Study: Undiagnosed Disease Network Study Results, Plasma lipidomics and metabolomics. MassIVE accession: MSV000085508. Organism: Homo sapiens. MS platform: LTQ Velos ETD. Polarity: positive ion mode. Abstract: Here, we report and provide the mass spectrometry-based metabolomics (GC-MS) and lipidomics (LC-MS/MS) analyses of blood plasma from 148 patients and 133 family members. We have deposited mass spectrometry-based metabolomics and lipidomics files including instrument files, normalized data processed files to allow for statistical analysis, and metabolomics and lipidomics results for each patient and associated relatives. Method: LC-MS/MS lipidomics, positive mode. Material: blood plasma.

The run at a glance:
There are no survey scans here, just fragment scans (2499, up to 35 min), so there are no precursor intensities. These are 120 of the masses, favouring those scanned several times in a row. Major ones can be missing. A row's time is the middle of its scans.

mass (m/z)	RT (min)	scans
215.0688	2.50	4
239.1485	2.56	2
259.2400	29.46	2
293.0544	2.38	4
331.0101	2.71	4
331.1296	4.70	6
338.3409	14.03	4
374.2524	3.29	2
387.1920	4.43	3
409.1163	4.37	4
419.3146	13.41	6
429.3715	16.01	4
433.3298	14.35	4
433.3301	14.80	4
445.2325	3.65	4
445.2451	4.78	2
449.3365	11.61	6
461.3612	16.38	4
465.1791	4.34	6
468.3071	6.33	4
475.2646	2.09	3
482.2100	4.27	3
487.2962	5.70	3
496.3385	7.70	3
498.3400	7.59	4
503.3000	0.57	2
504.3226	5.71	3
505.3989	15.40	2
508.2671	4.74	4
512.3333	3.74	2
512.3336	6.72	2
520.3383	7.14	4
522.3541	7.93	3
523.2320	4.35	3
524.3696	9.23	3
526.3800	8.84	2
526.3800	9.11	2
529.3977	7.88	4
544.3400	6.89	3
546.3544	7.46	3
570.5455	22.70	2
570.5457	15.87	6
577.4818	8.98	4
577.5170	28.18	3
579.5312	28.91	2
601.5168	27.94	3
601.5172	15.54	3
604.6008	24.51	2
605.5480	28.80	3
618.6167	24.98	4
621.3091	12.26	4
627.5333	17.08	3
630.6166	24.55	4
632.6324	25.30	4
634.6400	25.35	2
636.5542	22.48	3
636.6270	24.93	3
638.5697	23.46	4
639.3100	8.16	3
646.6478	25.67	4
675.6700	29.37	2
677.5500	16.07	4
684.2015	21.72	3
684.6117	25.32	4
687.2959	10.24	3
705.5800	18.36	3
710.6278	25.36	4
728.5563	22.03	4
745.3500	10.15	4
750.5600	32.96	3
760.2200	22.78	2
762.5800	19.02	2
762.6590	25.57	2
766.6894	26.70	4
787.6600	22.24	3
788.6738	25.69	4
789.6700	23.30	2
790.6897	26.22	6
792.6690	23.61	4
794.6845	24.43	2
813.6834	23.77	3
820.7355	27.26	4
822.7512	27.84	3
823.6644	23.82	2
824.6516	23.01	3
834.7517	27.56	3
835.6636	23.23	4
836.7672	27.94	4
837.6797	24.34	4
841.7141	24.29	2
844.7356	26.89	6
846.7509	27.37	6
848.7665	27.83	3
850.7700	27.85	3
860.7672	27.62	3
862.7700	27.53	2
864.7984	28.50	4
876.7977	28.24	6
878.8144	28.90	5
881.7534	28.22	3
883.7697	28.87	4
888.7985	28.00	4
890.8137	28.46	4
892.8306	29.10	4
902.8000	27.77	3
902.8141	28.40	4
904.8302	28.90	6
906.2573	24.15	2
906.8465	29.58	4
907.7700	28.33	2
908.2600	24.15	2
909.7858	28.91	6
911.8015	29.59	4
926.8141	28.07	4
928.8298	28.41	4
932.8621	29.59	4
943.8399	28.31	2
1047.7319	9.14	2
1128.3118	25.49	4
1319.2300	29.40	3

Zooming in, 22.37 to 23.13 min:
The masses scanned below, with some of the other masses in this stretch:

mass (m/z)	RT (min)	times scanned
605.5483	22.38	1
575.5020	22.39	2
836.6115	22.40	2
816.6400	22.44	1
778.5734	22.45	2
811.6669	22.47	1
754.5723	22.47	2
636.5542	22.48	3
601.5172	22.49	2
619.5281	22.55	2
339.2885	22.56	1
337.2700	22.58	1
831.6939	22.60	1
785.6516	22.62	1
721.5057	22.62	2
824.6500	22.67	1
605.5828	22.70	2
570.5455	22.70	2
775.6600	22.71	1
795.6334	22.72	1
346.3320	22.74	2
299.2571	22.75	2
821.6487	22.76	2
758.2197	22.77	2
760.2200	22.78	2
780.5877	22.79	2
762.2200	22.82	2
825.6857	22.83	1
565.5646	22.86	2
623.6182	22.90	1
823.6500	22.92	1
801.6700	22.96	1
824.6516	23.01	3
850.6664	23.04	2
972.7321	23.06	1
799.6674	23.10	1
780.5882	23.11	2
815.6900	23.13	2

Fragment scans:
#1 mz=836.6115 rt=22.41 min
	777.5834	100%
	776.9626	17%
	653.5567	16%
Tentative composition C46H88NNaO8P+. This ion alone may not settle the call.

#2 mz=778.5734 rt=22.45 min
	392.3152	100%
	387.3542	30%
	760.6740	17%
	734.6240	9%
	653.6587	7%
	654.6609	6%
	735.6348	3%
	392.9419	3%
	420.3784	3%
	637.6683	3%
Tentative composition C45H81NO7P+. A better scan would help confirm this.
Assigned peaks: 392.3152: C24H42NO3+

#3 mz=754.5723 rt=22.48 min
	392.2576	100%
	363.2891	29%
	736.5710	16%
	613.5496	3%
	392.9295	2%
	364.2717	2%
Tentative composition C43H81NO7P+.
Assigned peaks: 363.2891: C23H39O3+ | 392.2576: C26H34NO2+

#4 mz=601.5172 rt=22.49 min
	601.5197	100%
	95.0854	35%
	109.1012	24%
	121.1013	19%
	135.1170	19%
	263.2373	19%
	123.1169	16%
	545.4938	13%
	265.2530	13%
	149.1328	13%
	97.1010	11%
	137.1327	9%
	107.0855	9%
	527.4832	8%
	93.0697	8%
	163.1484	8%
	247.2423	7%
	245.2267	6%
Tentative composition C39H69O4+.
Assigned peaks: 93.0697: C7H9+ | 95.0854: C7H11+ | 97.1010: C7H13+ | 107.0855: C8H11+ | 109.1012: C8H13+ | 121.1013: C9H13+ | 123.1169: C9H15+ | 135.1170: C10H15+ | 137.1327: C10H17+ | 149.1328: C11H17+ | 163.1484: C12H19+ | 245.2267: C18H29+ | 247.2423: C18H31+ | 263.2373: C18H31O+ | 265.2530: C18H33O+ | 527.4832: C36H63O2+ loss of C3H6O2 | 545.4938: C36H65O3+ loss of C3H4O | 601.5197: precursor

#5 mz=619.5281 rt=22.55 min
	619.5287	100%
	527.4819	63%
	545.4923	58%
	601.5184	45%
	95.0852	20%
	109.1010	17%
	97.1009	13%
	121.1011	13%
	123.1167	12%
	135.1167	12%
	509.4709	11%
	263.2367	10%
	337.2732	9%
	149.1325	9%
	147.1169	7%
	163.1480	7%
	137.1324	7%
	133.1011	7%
C39H71O5+; most likely C39H70O5 as [M+H]+. No structure assigned.
Assigned peaks: 95.0852: C7H11+ | 97.1009: C7H13+ | 109.1010: C8H13+ | 121.1011: C9H13+ | 123.1167: C9H15+ | 133.1011: C10H13+ | 135.1167: C10H15+ | 137.1324: C10H17+ | 147.1169: C11H15+ | 149.1325: C11H17+ | 163.1480: C12H19+ | 263.2367: C18H31O+ | 337.2732: C21H37O3+ | 509.4709: C36H61O+ | 527.4819: C36H63O2+ loss of C3H8O3 | 545.4923: C36H65O3+ loss of C3H6O2 | 601.5184: C39H69O4+ loss of H2O | 619.5287: precursor

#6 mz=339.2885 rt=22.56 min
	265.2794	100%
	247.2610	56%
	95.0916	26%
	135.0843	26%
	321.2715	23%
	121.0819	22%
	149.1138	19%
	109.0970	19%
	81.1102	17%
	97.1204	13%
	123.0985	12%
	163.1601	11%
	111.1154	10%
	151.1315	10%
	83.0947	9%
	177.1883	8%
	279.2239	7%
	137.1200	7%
Tentative composition C21H39O3+. A better scan would help confirm this.

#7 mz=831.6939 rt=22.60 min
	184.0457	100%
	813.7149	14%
Tentative composition C47H96N2O7P+. A better scan would help confirm this.

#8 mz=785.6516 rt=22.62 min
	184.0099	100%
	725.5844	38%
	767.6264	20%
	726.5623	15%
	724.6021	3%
Composition C45H90N2O6P+; not identified further. A better scan would help confirm this.

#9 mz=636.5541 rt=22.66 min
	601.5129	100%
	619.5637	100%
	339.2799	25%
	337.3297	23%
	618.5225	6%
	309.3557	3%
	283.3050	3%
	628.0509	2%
Elutes with scan 5, and the two masses fit one molecule, C39H70O5, as [M+H]+ there and [M+NH4]+ here. So this ion is probably C39H74NO5+.

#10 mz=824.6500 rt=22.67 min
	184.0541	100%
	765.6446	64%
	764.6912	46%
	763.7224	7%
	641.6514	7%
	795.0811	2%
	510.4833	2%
Tentative composition C48H91NO7P+. A better scan would help confirm this. Much of the strong signal is not assigned to this ion.

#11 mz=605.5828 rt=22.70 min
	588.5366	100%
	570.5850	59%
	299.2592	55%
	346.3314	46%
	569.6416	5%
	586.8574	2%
Reads as inorganic or metal-containing ion.

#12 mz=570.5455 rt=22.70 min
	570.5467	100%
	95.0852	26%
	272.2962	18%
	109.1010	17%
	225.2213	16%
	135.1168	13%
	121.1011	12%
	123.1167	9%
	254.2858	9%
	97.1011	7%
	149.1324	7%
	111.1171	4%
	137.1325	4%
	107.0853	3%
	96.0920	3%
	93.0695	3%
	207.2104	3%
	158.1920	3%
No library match. Formula: undetermined. By mass alone: 149.1324 C11H17+, 137.1325 C10H17+, 135.1168 C10H15+, 123.1167 C9H15+, 121.1011 C9H13+, 111.1171 C8H15+, 109.1010 C8H13+, 107.0853 C8H11+, 97.1011 C7H13+, 95.0852 C7H11+, 93.0695 C7H9+.

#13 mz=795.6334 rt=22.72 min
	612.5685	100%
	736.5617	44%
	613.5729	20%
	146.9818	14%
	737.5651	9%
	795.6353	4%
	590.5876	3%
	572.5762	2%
C44H89N2NaO6P+; most likely C44H89N2O6P as [M+Na]+. No structure assigned.
Assigned peaks: 146.9818: C2H5NaO4P+ | 736.5617: C41H80NNaO6P+ loss of C3H9N | 795.6353: precursor

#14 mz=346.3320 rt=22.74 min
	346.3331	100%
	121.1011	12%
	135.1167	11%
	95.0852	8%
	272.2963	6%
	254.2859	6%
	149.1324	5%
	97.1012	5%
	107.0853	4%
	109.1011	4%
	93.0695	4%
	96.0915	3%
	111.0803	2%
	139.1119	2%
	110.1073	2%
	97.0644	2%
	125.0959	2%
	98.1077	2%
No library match. Formula candidates: C20H44NO3+ 0.19. By mass alone: 139.1119 C9H15O+, 135.1167 C10H15+, 125.0959 C8H13O+, 121.1011 C9H13+, 111.0803 C7H11O+, 109.1011 C8H13+, 107.0853 C8H11+, 97.1012 C7H13+, 95.0852 C7H11+, 93.0695 C7H9+.

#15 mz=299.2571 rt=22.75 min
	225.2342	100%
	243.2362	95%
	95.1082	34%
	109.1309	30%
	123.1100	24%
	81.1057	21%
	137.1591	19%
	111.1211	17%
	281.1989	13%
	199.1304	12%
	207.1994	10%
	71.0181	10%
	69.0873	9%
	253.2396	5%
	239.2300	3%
Tentative composition C18H35O3+. A better scan would help confirm this.

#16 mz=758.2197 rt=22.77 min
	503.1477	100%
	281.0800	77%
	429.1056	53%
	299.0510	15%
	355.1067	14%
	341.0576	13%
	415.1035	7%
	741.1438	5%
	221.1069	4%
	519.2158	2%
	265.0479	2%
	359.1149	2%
Reads as siloxane background ion. A better scan would help confirm this.

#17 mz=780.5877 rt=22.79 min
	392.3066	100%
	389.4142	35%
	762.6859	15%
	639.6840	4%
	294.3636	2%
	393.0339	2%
Tentative composition C45H83NO7P+.
Assigned peaks: 389.4142: C28H53+

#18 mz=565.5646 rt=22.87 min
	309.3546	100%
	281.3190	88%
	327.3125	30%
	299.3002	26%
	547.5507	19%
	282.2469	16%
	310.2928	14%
Composition C36H73N2O2+; not identified further. A better scan would help confirm this.

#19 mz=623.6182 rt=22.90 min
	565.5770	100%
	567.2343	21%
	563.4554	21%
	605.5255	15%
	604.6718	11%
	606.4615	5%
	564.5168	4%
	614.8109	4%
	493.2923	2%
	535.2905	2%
Reads as inorganic or metal-containing ion. A better scan would help confirm this.

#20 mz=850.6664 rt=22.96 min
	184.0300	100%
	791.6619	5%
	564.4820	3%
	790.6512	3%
Tentatively the lipid PC 42:3 (C50H94NO8P, [M+H-H2O]+).

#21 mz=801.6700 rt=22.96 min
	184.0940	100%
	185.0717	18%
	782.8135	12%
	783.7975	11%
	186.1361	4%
Tentative composition C46H92N2O6P+. The selected precursor is its M+2 isotope peak.

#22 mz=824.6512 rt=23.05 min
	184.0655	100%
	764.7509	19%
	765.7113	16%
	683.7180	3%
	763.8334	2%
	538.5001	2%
Tentative composition C48H91NO7P+.

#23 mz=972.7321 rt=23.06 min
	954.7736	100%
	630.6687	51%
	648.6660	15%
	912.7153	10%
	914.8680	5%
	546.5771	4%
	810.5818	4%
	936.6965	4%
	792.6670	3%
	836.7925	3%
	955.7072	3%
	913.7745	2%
Tentative composition C54H102NO13+. A better scan would help confirm this.

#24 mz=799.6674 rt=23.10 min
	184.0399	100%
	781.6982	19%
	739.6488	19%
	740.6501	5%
C46H92N2O6P+; most likely C46H91N2O6P as [M+H]+. No structure assigned. A better scan would help confirm this.
Assigned peaks: 184.0399: C11H6NO2+ | 739.6488: C44H88N2O4P+ loss of C2H4O2

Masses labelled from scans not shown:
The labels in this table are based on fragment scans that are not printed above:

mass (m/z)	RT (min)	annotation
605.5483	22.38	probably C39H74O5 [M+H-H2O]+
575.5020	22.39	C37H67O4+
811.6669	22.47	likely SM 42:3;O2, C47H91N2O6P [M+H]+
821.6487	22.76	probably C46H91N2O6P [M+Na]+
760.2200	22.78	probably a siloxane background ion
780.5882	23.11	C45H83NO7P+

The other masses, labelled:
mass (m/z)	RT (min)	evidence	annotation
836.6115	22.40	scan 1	tentatively C46H88NNaO8P+
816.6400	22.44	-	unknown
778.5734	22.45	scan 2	tentatively C45H81NO7P+
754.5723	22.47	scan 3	tentatively C43H81NO7P+
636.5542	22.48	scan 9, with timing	probably [M+NH4]+ of the molecule that gives 619.5281 (C39H70O5)
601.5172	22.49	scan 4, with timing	probably [M+H-H2O]+ of the molecule that gives 619.5281 (C39H70O5)
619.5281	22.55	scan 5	probably C39H70O5 [M+H]+
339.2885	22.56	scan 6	tentatively C21H39O3+
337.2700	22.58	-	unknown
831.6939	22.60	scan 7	tentatively C47H96N2O7P+
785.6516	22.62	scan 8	probably C45H90N2O6P+
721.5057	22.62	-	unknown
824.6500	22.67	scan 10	tentatively C48H91NO7P+ (the spectrum may be mixed)
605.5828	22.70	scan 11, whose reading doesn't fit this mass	unknown
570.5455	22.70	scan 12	unknown
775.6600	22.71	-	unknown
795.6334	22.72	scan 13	probably C44H89N2O6P [M+Na]+
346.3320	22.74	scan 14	unknown
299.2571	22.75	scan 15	tentatively C18H35O3+
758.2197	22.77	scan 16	probably a siloxane background ion
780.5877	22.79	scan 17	tentatively C45H83NO7P+
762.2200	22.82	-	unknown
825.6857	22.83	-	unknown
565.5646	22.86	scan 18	probably C36H73N2O2+
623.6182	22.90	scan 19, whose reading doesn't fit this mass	unknown
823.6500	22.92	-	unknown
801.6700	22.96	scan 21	perhaps an isotope peak of C46H92N2O6P+
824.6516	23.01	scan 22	tentatively C48H91NO7P+
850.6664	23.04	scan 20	tentatively PC 42:3, C50H94NO8P [M+H-H2O]+
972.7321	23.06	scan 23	tentatively C54H102NO13+
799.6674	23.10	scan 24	probably C46H91N2O6P [M+H]+
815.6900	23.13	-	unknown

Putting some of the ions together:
- At 22.55 min, 3 masses probably come from one molecule, C39H70O5: 619.5281 [M+H]+, 636.5542 [M+NH4]+ and 601.5172 [M+H-H2O]+.